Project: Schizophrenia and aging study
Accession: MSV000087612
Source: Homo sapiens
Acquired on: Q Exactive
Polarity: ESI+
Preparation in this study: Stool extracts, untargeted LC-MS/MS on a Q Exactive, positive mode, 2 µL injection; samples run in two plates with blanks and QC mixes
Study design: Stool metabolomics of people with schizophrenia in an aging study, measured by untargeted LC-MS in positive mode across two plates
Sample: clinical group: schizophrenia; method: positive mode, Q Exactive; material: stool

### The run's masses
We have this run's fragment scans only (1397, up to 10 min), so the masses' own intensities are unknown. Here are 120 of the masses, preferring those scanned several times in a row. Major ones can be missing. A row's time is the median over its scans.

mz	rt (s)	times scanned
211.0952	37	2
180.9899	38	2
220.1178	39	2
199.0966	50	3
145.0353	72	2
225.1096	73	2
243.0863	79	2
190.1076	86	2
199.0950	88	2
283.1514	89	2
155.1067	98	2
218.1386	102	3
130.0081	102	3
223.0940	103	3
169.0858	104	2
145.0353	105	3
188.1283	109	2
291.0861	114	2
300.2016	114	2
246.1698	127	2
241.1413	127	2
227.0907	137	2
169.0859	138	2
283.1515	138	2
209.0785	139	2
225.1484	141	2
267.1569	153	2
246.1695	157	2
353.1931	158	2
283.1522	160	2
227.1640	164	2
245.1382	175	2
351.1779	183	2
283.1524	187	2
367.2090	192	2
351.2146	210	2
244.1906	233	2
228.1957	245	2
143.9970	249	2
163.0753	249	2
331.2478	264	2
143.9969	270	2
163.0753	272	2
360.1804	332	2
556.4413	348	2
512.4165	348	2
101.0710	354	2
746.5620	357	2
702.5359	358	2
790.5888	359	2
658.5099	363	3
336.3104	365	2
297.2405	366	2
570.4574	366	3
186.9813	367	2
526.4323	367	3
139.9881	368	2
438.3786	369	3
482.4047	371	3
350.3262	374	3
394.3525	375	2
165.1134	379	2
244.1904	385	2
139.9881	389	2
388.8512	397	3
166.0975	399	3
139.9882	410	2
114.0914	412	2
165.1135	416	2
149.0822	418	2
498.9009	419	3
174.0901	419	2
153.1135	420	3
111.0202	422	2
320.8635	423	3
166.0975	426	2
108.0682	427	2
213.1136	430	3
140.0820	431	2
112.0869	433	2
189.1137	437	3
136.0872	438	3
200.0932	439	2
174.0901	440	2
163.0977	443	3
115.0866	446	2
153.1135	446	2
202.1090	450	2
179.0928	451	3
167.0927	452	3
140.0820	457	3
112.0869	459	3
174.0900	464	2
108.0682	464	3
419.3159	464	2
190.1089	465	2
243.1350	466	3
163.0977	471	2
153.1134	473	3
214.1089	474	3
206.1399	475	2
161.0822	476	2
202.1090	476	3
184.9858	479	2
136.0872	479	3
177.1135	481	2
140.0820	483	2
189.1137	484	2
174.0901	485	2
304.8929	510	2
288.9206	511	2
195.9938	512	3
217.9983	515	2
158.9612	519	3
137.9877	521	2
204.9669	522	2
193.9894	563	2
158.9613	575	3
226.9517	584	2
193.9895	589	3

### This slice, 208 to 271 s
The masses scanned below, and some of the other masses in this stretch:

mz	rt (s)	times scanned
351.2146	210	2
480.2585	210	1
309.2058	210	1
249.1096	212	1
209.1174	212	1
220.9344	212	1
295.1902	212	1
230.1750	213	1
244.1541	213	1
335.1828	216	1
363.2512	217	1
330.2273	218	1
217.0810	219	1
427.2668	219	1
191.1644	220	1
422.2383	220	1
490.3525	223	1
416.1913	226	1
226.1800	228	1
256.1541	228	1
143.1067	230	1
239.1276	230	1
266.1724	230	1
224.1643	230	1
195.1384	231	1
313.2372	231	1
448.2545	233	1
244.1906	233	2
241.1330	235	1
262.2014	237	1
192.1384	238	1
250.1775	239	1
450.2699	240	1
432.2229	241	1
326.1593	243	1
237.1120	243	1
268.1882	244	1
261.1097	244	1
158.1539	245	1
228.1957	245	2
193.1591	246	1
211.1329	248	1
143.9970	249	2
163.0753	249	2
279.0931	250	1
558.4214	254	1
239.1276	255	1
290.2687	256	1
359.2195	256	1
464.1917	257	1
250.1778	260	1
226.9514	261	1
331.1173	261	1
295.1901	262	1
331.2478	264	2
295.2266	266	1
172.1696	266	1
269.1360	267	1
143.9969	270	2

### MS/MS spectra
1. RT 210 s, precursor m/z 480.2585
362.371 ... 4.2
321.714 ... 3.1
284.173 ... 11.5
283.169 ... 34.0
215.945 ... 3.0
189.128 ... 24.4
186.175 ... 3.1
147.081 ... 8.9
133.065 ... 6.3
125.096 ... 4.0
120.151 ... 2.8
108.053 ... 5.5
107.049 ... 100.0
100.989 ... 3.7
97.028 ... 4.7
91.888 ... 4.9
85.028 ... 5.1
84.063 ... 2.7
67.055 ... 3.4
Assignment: Level 2: 2-[1,7-bis(4-hydroxyphenyl)heptan-3-yloxy]-6-(hydroxymethyl)oxane-3,4,5-triol | C25H34O8 | [M+NH4]+ | OCC1OC(OC(CCCCc2ccc(O)cc2)CCc2ccc(O)cc2)C(O)C(O)C1O Isomers are not excluded.
Peak assignments: 85.028 C4H5O2+; 97.028 C5H5O2+; 107.049 C7H7O+; 133.065 C9H9O+; 147.081 C10H11O+; 189.128 C13H17O+; 283.169 C19H23O2+

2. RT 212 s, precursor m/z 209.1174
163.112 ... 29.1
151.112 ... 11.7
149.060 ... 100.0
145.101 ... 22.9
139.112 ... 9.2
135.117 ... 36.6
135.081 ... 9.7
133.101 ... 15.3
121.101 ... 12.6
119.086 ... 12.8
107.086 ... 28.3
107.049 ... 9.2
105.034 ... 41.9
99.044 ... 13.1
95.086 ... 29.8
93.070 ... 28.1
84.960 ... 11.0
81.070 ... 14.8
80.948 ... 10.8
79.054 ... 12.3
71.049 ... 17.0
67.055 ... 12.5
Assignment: Ion formula C12H17O3+; adduct and structure open. Confidence 1.00.
Peak assignments: 67.055 C5H7+; 71.049 C4H7O+; 79.054 C6H7+; 81.070 C6H9+; 93.070 C7H9+; 95.086 C7H11+; 99.044 C5H7O2+; 105.034 C7H5O+; 107.049 C7H7O+; 107.086 C8H11+; 119.086 C9H11+ loss of C3H6O3; 121.101 C9H13+ loss of C3H4O3; 133.101 C10H13+ loss of C2H4O3; 135.081 C9H11O+ loss of C3H6O2; 135.117 C10H15+ loss of C2H2O3; 139.112 C9H15O+ loss of C3H2O2; 145.101 C11H13+ loss of CH2O2 + H2O; 149.060 C9H9O2+ loss of C3H8O; 151.112 C10H15O+ loss of C2H2O2; 163.112 C11H15O+ loss of CH2O2

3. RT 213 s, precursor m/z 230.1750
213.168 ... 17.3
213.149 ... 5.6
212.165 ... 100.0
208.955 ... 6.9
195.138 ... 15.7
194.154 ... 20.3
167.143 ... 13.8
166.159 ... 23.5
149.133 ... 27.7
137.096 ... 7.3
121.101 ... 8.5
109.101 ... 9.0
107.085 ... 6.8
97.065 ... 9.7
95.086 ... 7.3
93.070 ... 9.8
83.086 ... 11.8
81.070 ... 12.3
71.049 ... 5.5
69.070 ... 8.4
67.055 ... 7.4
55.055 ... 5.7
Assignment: Likely formula C12H23NO3 ([M+H]+, ion C12H24NO3+). Confidence 0.95.
Peak assignments: 55.055 C4H7+; 67.055 C5H7+; 69.070 C5H9+; 71.049 C4H7O+; 81.070 C6H9+; 83.086 C6H11+; 93.070 C7H9+; 95.086 C7H11+; 97.065 C6H9O+; 107.085 C8H11+; 109.101 C8H13+; 121.101 C9H13+; 137.096 C9H13O+; 149.133 C11H17+; 166.159 C11H20N+ loss of CH2O2 + H2O; 167.143 C11H19O+ loss of CH5NO2; 194.154 C12H20NO+ loss of 2 H2O; 195.138 C12H19O2+ loss of H2O + NH3; 212.165 C12H22NO2+ loss of H2O; 213.149 C12H21O3+ loss of NH3
Ranked candidates for C12H23NO3 [M+H]+: 12-amino-12-oxododecanoic acid, NC(=O)CCCCCCCCCCC(=O)O (in silico) (0.21); something else (0.79)

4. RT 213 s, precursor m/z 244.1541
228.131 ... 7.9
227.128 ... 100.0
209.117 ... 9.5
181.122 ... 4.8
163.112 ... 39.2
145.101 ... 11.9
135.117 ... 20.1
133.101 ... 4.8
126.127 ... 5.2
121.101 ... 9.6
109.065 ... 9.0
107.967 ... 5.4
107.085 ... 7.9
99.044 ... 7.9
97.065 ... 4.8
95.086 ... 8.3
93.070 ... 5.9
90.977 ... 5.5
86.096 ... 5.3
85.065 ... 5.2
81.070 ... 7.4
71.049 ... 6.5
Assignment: Ion formula C12H22NO4+; adduct and structure open. Confidence 1.00.
Peak assignments: 71.049 C4H7O+; 81.070 C6H9+; 85.065 C5H9O+; 93.070 C7H9+; 95.086 C7H11+; 97.065 C6H9O+; 99.044 C5H7O2+; 107.085 C8H11+; 109.065 C7H9O+; 121.101 C9H13+; 133.101 C10H13+; 135.117 C10H15+; 145.101 C11H13+; 163.112 C11H15O+; 181.122 C11H17O2+ loss of CH5NO2; 209.117 C12H17O3+ loss of H2O + NH3; 227.128 C12H19O4+ loss of NH3

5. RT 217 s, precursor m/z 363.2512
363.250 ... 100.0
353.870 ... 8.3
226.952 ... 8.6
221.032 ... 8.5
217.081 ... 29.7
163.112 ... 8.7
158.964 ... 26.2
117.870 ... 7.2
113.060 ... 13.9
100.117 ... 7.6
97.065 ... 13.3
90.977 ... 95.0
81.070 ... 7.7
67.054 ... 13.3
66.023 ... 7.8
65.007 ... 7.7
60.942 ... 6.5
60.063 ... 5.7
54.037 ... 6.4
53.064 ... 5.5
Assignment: Low-mass fragments fit 163.112 C11H15O+, 113.060 C6H9O2+, 97.065 C6H9O+, 81.070 C6H9+, 67.054 C5H7+.

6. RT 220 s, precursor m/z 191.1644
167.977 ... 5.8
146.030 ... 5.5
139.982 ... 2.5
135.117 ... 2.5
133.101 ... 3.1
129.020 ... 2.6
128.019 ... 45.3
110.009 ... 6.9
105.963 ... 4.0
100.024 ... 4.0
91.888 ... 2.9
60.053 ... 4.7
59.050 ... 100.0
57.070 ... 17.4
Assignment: Likely formula C10H22O3 ([M+H]+, ion C10H23O3+). Confidence 0.91. Class: Organooxygen compounds.
Peak assignments: 57.070 C4H9+; 59.050 C3H7O+
Ranked candidates for C10H22O3 [M+H]+: 1-(1-butoxypropan-2-yloxy)propan-2-ol, CCCCOCC(C)OCC(C)O (0.27); 2-(2-butoxypropoxy)propan-1-ol, CCCCOC(C)COC(C)CO (0.05); 3-(3-butoxypropoxy)propan-1-ol, CCCCOCCCOCCCO (in silico) (0.03); 1-(2-butoxypropoxy)propan-2-ol, CCCCOC(C)COCC(C)O (0.03); something else (0.62)

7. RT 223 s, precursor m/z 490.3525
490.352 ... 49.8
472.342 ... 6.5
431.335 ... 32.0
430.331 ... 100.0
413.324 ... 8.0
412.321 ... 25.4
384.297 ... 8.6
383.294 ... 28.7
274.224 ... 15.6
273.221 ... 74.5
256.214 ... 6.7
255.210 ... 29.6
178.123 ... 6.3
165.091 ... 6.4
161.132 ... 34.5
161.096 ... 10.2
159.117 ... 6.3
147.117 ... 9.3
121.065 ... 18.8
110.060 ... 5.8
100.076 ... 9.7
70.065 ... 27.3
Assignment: Ion formula C29H48NO5+; adduct and structure open. Confidence 1.00.
Peak assignments: 70.065 C4H8N+; 100.076 C5H10NO+; 110.060 C6H8NO+; 121.065 C8H9O+; 147.117 C11H15+; 159.117 C12H15+; 161.096 C11H13O+; 161.132 C12H17+; 165.091 C10H13O2+; 178.123 C11H16NO+; 255.210 C19H27+; 273.221 C19H29O+; 383.294 C26H39O2+; 412.321 C27H42NO2+ loss of C2H6O3; 430.331 C27H44NO3+ loss of C2H4O2; 472.342 C29H46NO4+ loss of H2O; 490.352 C29H48NO5+ (precursor)

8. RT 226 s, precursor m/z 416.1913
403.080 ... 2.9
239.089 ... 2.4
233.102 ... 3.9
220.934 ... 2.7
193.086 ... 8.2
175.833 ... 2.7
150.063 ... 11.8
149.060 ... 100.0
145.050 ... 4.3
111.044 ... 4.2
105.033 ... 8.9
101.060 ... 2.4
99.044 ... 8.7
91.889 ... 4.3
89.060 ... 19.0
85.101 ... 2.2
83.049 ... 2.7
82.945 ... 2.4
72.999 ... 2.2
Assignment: Likely formula C19H26O9 ([M+NH4]+, ion C19H30NO9+). Confidence 0.96. Class: Benzene and substituted derivatives.
Peak assignments: 89.060 C4H9O2+; 99.044 C5H7O2+; 105.033 C7H5O+; 111.044 C6H7O2+; 145.050 C6H9O4+; 149.060 C9H9O2+; 193.086 C11H13O3+
Ranked candidates for C19H26O9 [M+NH4]+: O=C(CCC(=O)OCCOCCOC(=O)c1ccccc1)OCCOCCO (in silico) (0.21); something else (0.79)

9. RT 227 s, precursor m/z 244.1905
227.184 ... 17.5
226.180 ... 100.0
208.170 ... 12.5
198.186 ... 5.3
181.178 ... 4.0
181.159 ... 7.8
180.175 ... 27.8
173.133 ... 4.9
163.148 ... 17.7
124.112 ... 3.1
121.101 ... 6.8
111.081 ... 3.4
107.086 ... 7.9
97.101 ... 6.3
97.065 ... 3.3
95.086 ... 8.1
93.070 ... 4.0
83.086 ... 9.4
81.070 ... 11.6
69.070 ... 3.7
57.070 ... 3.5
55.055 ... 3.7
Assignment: Likely formula C13H25NO3 ([M+H]+, ion C13H26NO3+). Confidence 0.98.
Peak assignments: 81.070 C6H9+; 83.086 C6H11+; 93.070 C7H9+; 95.086 C7H11+; 97.101 C7H13+; 107.086 C8H11+; 121.101 C9H13+; 163.148 C12H19+; 173.133 C13H17+; 180.175 C12H22N+ loss of CH2O2 + H2O; 181.159 C12H21O+ loss of CH5NO2; 198.186 C12H24NO+ loss of CH2O2; 208.170 C13H22NO+ loss of 2 H2O; 226.180 C13H24NO2+ loss of H2O
Ranked candidates for C13H25NO3 [M+H]+: 13-amino-13-oxotridecanoic acid, NC(=O)CCCCCCCCCCCC(=O)O (in silico) (0.21); something else (0.79)

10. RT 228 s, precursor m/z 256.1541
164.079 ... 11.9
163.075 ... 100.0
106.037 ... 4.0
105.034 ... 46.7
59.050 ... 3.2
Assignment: Ion formula C13H22NO4+; adduct and structure open. Confidence 1.00.
Peak assignments: 105.034 C7H5O+; 163.075 C10H11O2+

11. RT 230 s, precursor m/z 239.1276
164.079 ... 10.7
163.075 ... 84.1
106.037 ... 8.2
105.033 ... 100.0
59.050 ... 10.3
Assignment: Likely formula C13H18O4 ([M+H]+, ion C13H19O4+). Confidence 0.98.
Peak assignments: 59.050 C3H7O+; 105.033 C7H5O+; 163.075 C10H11O2+ loss of C3H8O2
Ranked candidates for C13H18O4 [M+H]+: 2-[2-(2-methoxyethoxy)ethoxy]-1-phenylethanone, COCCOCCOCC(=O)c1ccccc1 (0.14); 1-(2-hydroxypropoxy)propan-2-yl benzoate, CC(O)COCC(C)OC(=O)c1ccccc1 (0.09); something else (0.77)

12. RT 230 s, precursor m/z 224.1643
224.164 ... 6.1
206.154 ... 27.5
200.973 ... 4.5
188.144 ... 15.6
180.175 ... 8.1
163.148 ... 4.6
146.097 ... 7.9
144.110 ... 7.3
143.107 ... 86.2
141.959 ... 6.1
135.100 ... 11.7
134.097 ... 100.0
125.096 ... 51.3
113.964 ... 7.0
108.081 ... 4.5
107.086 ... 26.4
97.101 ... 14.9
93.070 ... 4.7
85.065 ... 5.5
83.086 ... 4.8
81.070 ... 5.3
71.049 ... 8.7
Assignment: Ion formula C13H22NO2+; adduct and structure open. Confidence 1.00.
Peak assignments: 71.049 C4H7O+; 81.070 C6H9+; 83.086 C6H11+; 85.065 C5H9O+; 93.070 C7H9+; 97.101 C7H13+; 107.086 C8H11+; 108.081 C7H10N+; 125.096 C8H13O+ loss of C5H9NO; 134.097 C9H12N+ loss of C4H10O2; 143.107 C8H15O2+ loss of C5H7N; 146.097 C10H12N+; 163.148 C12H19+ loss of CH3NO2; 180.175 C12H22N+ loss of CO2; 188.144 C13H18N+ loss of 2 H2O; 206.154 C13H20NO+ loss of H2O; 224.164 C13H22NO2+ (precursor)

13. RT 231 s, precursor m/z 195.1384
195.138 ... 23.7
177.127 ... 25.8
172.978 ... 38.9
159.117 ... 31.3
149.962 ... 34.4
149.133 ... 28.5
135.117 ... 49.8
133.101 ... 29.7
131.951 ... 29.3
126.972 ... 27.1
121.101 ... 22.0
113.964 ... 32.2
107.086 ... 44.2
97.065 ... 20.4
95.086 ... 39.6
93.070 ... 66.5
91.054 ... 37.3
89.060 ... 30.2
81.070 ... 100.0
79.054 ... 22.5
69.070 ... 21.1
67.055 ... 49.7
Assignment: Ion formula C12H19O2+; adduct and structure open. Confidence 1.00.
Peak assignments: 67.055 C5H7+; 69.070 C5H9+; 79.054 C6H7+; 81.070 C6H9+; 91.054 C7H7+; 93.070 C7H9+; 95.086 C7H11+; 97.065 C6H9O+ loss of C6H10O; 107.086 C8H11+ loss of C4H8O2; 121.101 C9H13+ loss of C3H6O2; 133.101 C10H13+ loss of C2H6O2; 135.117 C10H15+ loss of C2H4O2; 149.133 C11H17+ loss of CH2O2; 159.117 C12H15+ loss of 2 H2O; 177.127 C12H17O+ loss of H2O; 195.138 C12H19O2+ (precursor)

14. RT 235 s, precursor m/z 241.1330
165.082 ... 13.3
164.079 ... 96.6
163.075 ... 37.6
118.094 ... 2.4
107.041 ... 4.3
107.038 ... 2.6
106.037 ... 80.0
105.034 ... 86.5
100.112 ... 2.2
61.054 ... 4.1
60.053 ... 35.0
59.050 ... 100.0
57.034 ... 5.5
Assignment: Low-mass fragments fit 59.050 C3H7O+, 57.034 C3H5O+.

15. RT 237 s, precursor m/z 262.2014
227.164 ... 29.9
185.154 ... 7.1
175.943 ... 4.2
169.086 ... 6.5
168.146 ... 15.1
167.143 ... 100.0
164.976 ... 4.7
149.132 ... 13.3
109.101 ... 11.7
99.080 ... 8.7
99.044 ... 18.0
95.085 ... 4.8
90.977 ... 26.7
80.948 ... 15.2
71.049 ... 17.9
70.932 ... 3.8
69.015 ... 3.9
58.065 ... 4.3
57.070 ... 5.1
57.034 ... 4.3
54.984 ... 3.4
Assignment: Likely formula C13H24O4 ([M+NH4]+, ion C13H28NO4+). Confidence 0.94.
Peak assignments: 57.034 C3H5O+; 57.070 C4H9+; 71.049 C4H7O+; 95.085 C7H11+; 99.044 C5H7O2+; 99.080 C6H11O+; 109.101 C8H13+; 149.132 C11H17+; 167.143 C11H19O+; 185.154 C11H21O2+ loss of C2H7NO2; 227.164 C13H23O3+ loss of H2O + NH3

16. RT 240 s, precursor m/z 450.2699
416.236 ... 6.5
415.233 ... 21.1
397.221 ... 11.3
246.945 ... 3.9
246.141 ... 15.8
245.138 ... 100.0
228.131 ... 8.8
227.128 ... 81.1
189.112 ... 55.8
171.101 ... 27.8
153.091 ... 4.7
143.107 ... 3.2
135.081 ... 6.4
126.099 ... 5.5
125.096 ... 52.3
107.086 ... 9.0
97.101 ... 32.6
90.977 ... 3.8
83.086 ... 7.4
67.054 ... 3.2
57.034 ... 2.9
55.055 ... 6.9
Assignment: Ion formula probably C21H40NO9+.
Peak assignments: 55.055 C4H7+; 83.086 C6H11+; 97.101 C7H13+; 107.086 C8H11+; 125.096 C8H13O+; 135.081 C9H11O+; 153.091 C9H13O2+; 171.101 C9H15O3+; 189.112 C9H17O4+; 227.128 C12H19O4+; 245.138 C12H21O5+; 415.233 C21H35O8+ loss of H2O + NH3

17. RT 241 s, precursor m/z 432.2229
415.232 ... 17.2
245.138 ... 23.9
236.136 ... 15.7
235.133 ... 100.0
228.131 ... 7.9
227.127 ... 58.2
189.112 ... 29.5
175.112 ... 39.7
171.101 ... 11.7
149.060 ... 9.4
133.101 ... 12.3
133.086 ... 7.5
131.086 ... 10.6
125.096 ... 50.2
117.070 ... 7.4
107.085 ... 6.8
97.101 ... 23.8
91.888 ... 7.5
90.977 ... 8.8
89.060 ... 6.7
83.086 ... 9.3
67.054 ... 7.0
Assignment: Likely formula C20H30O9 ([M+NH4]+, ion C20H34NO9+). Confidence 0.97.
Peak assignments: 67.054 C5H7+; 83.086 C6H11+; 89.060 C4H9O2+; 97.101 C7H13+; 107.085 C8H11+; 117.070 C9H9+; 125.096 C8H13O+; 131.086 C10H11+; 133.086 C6H13O3+; 133.101 C10H13+; 149.060 C9H9O2+; 171.101 C9H15O3+; 175.112 C12H15O+; 189.112 C9H17O4+; 227.127 C12H19O4+; 235.133 C14H19O3+; 245.138 C12H21O5+

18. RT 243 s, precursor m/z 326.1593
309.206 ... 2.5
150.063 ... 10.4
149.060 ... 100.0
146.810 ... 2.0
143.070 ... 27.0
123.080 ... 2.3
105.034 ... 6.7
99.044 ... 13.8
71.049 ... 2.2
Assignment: Likely formula C16H20O6 ([M+NH4]+, ion C16H24NO6+). Confidence 0.99.
Peak assignments: 99.044 C5H7O2+; 105.034 C7H5O+; 143.070 C7H11O3+; 149.060 C9H9O2+
Ranked candidates for C16H20O6 [M+NH4]+: CC(=O)CCC(=O)OCCOCCOC(=O)c1ccccc1 (in silico) (0.20); something else (0.80)

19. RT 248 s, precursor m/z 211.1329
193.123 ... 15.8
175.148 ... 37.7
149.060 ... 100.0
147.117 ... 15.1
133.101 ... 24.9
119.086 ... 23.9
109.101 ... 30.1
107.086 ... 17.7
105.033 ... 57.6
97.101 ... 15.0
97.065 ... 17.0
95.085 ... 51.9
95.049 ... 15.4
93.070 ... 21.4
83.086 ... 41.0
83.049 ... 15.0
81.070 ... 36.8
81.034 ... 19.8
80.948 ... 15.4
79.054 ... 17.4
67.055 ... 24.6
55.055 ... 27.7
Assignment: Ion formula C12H19O3+; adduct and structure open. Confidence 1.00.
Peak assignments: 55.055 C4H7+; 67.055 C5H7+; 79.054 C6H7+; 81.034 C5H5O+; 81.070 C6H9+; 83.049 C5H7O+; 83.086 C6H11+; 93.070 C7H9+; 95.049 C6H7O+; 95.085 C7H11+; 97.065 C6H9O+; 97.101 C7H13+; 105.033 C7H5O+; 107.086 C8H11+; 109.101 C8H13+; 119.086 C9H11+ loss of C3H8O3; 133.101 C10H13+ loss of C2H6O3; 147.117 C11H15+ loss of CH2O2 + H2O; 149.060 C9H9O2+; 193.123 C12H17O2+ loss of H2O

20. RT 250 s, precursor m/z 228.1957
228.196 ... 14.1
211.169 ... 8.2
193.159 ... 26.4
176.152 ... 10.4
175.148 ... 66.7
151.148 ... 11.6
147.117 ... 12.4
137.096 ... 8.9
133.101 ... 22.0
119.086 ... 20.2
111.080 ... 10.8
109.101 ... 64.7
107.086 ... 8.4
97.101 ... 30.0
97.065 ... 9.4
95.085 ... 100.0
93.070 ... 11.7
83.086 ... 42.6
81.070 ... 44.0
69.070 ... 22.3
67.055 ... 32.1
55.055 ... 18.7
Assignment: Ion formula C13H26NO2+; adduct and structure open. Confidence 1.00.
Peak assignments: 55.055 C4H7+; 67.055 C5H7+; 69.070 C5H9+; 81.070 C6H9+; 83.086 C6H11+; 93.070 C7H9+; 95.085 C7H11+; 97.065 C6H9O+; 97.101 C7H13+; 107.086 C8H11+; 109.101 C8H13+; 111.080 C7H11O+; 119.086 C9H11+; 133.101 C10H13+; 147.117 C11H15+; 151.148 C11H19+ loss of C2H7NO2; 175.148 C13H19+ loss of 2 H2O + NH3; 193.159 C13H21O+ loss of H2O + NH3; 211.169 C13H23O2+ loss of NH3; 228.196 C13H26NO2+ (precursor)

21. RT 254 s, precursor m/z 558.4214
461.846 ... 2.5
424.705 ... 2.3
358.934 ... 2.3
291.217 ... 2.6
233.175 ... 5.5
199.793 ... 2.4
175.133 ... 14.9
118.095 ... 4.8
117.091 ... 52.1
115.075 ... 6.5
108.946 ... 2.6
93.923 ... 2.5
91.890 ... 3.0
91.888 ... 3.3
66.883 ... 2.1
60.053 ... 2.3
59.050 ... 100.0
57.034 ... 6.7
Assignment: C27H56O10, seen as [M+NH4]+; assigned to PPG (9), CC(O)COC(C)COC(C)COC(C)COC(C)COC(C)COC(C)COC(C)COC(C)CO. Confidence 0.96. Class: Organooxygen compounds.
Peak assignments: 57.034 C3H5O+; 59.050 C3H7O+; 115.075 C6H11O2+; 117.091 C6H13O2+; 175.133 C9H19O3+; 233.175 C12H25O4+
Ranked candidates for C27H56O10 [M+NH4]+: PPG (9), CC(O)COC(C)COC(C)COC(C)COC(C)COC(C)COC(C)COC(C)COC(C)CO (0.96); something else (0.04)

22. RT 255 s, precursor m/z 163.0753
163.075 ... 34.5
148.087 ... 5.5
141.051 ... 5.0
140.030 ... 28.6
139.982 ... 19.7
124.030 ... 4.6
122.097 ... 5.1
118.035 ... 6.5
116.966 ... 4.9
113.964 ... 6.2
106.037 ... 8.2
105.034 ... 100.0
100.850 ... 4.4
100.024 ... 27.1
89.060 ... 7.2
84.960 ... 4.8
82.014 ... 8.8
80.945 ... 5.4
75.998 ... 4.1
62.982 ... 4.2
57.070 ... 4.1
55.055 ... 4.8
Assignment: Ion formula C10H11O2+; adduct and structure open. Confidence 0.98.
Peak assignments: 55.055 C4H7+; 105.034 C7H5O+ loss of C3H6O; 163.075 C10H11O2+ (precursor)

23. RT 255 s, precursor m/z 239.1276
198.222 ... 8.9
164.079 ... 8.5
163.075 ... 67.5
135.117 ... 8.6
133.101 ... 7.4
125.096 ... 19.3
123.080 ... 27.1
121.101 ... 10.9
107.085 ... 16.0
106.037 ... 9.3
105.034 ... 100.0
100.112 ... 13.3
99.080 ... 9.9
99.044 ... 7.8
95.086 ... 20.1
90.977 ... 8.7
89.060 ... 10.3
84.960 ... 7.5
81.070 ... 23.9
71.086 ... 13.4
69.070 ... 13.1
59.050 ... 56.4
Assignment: Likely formula C13H18O4 ([M+H]+, ion C13H19O4+). Confidence 0.92.
Peak assignments: 59.050 C3H7O+; 69.070 C5H9+; 71.086 C5H11+; 81.070 C6H9+; 89.060 C4H9O2+; 95.086 C7H11+; 99.044 C5H7O2+; 99.080 C6H11O+; 105.034 C7H5O+; 107.085 C8H11+; 121.101 C9H13+; 123.080 C8H11O+; 125.096 C8H13O+; 133.101 C10H13+; 135.117 C10H15+; 163.075 C10H11O2+ loss of C3H8O2

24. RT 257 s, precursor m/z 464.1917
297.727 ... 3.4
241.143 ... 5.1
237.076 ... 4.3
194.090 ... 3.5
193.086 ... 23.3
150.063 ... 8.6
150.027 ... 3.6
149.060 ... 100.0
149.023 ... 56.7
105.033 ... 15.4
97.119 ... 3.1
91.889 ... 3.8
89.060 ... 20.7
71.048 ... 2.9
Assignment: Likely formula C23H26O9 ([M+NH4]+, ion C23H30NO9+). Confidence 0.99.
Peak assignments: 89.060 C4H9O2+; 105.033 C7H5O+; 149.023 C8H5O3+; 149.060 C9H9O2+; 193.086 C11H13O3+; 237.076 C12H13O5+; 241.143 C13H21O4+
Ranked candidates for C23H26O9 [M+NH4]+: O=C(OCCOCCOC(=O)c1ccccc1C(=O)OCCOCCO)c1ccccc1 (in silico) (0.23); something else (0.77)

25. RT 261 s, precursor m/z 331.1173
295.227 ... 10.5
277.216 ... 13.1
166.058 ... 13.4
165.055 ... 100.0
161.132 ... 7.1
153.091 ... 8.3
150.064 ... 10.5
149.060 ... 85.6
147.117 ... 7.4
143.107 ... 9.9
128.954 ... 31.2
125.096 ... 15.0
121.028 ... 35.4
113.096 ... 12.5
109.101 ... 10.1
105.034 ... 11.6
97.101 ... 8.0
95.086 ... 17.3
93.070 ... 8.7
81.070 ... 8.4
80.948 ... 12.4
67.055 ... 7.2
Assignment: Likely formula C18H18O6 ([M+H]+, ion C18H19O6+). Confidence 0.94.
Peak assignments: 67.055 C5H7+; 81.070 C6H9+; 93.070 C7H9+; 95.086 C7H11+; 97.101 C7H13+; 105.034 C7H5O+; 109.101 C8H13+; 113.096 C7H13O+; 121.028 C7H5O2+; 125.096 C8H13O+; 147.117 C11H15+; 149.060 C9H9O2+; 153.091 C9H13O2+; 165.055 C9H9O3+
Ranked candidates for C18H18O6 [M+H]+: O=C(OCCOCCOC(=O)c1ccc(O)cc1)c1ccccc1 (in silico) (0.15); O=C(OCCOCCOC(=O)c1ccccc1O)c1ccccc1 (in silico) (0.03); something else (0.82)

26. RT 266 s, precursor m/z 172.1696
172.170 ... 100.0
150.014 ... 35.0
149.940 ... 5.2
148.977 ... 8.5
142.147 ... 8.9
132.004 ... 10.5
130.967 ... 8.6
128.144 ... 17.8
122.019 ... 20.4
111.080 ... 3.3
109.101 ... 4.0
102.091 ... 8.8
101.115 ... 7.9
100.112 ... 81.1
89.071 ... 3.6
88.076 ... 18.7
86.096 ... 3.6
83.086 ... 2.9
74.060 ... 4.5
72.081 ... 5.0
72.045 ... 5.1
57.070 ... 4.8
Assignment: Likely formula C10H21NO ([M+H]+, ion C10H22NO+). Confidence 0.96.
Peak assignments: 57.070 C4H9+; 72.045 C3H6NO+; 72.081 C4H10N+; 74.060 C3H8NO+ loss of C7H14; 86.096 C5H12N+ loss of C5H10O; 88.076 C4H10NO+ loss of C6H12; 100.112 C6H14N+ loss of C4H8O; 102.091 C5H12NO+ loss of C5H10; 109.101 C8H13+; 128.144 C8H18N+ loss of C2H4O; 172.170 C10H22NO+ (precursor)
Ranked candidates for C10H21NO [M+H]+: N,N-Dimethyloctanamide, CCCCCCCC(=O)N(C)C (0.08); N-pentylpentanamide, CCCCCNC(=O)CCCC (0.05); Decanamide, CCCCCCCCCC(N)=O (0.05); something else (0.82)

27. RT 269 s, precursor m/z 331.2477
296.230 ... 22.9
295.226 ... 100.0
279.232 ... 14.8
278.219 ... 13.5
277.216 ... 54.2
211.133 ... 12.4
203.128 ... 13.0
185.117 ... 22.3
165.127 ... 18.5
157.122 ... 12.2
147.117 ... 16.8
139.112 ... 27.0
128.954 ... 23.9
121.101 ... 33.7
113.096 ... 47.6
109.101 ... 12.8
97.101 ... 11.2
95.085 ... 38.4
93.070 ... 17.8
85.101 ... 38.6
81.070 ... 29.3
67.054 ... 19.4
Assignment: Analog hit: FA 18:1;O2 | [M+H]+ | delta +15.9949 | +O. 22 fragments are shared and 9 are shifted. That gives C18H34O5 ([M+H]+). The formula is firmer than the structure.
Peak assignments: 67.054 C5H7+; 81.070 C6H9+; 85.101 C6H13+; 93.070 C7H9+; 95.085 C7H11+; 97.101 C7H13+; 109.101 C8H13+; 113.096 C7H13O+; 121.101 C9H13+; 139.112 C9H15O+; 147.117 C11H15+; 165.127 C11H17O+; 203.128 C10H19O4+; 277.216 C18H29O2+ loss of 3 H2O; 295.226 C18H31O3+ loss of 2 H2O

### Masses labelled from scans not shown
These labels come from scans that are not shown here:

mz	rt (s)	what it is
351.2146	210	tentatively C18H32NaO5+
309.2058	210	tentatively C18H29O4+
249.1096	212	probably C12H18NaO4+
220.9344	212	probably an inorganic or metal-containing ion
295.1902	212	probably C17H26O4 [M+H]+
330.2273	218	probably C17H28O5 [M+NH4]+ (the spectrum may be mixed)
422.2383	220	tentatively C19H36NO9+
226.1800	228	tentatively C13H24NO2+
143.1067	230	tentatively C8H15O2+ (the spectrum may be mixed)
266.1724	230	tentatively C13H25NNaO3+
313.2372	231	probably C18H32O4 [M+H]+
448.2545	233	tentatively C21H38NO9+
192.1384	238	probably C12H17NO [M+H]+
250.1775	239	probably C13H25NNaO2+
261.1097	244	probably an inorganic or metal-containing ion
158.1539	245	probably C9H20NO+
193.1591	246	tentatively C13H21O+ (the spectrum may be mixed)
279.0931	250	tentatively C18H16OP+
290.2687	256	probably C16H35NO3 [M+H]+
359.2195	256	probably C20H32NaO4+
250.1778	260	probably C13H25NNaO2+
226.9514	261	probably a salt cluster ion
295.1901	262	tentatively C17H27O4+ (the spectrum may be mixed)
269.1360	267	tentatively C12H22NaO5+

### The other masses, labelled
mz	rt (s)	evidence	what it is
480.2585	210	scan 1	putatively 2-[1,7-bis(4-hydroxyphenyl)heptan-3-yloxy]-6-(hydroxymethyl)oxane-3,4,5-triol or an isomer, C25H34O8 [M+NH4]+
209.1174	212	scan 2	C12H17O3+
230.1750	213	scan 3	probably C12H23NO3 [M+H]+
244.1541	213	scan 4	C12H22NO4+
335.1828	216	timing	probably [M+Na]+ of the molecule that gives 330.2273 (C17H28O5)
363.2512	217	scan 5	unknown
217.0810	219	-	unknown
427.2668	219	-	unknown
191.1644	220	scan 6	probably C10H22O3 [M+H]+
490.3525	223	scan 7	C29H48NO5+
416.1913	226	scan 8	probably C19H26O9 [M+NH4]+
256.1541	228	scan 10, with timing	probably [M+NH4]+ of the molecule that gives 239.1276 (C13H18O4)
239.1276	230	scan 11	probably C13H18O4 [M+H]+
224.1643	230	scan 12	C13H22NO2+
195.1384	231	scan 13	C12H19O2+
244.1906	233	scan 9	probably C13H25NO3 [M+H]+
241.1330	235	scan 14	unknown
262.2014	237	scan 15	probably C13H24O4 [M+NH4]+
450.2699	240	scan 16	tentatively C21H40NO9+
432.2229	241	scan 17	probably C20H30O9 [M+NH4]+
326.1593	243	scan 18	probably C16H20O6 [M+NH4]+
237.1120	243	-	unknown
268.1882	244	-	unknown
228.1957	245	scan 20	C13H26NO2+
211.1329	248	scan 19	C12H19O3+
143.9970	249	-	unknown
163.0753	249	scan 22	C10H11O2+
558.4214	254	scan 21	PPG (9), C27H56O10 [M+NH4]+, usually a lab contaminant
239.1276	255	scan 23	probably C13H18O4 [M+H]+
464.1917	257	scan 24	probably C23H26O9 [M+NH4]+
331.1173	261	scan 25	probably C18H18O6 [M+H]+
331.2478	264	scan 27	probably C18H34O5 [M+H]+
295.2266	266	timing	probably [M+H-2H2O]+ of the molecule that gives 331.2478 (C18H34O5)
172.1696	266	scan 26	probably C10H21NO [M+H]+
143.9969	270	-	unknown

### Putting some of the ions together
- At 218 s, 2 masses probably come from one molecule, C17H28O5: 330.2273 [M+NH4]+ and 335.1828 [M+Na]+.
- At 230 s, 2 masses probably come from one molecule, C13H18O4: 239.1276 [M+H]+ and 256.1541 [M+NH4]+.
- At 264 s, 2 masses probably come from one molecule, C18H34O5: 331.2478 [M+H]+ and 295.2266 [M+H-2H2O]+.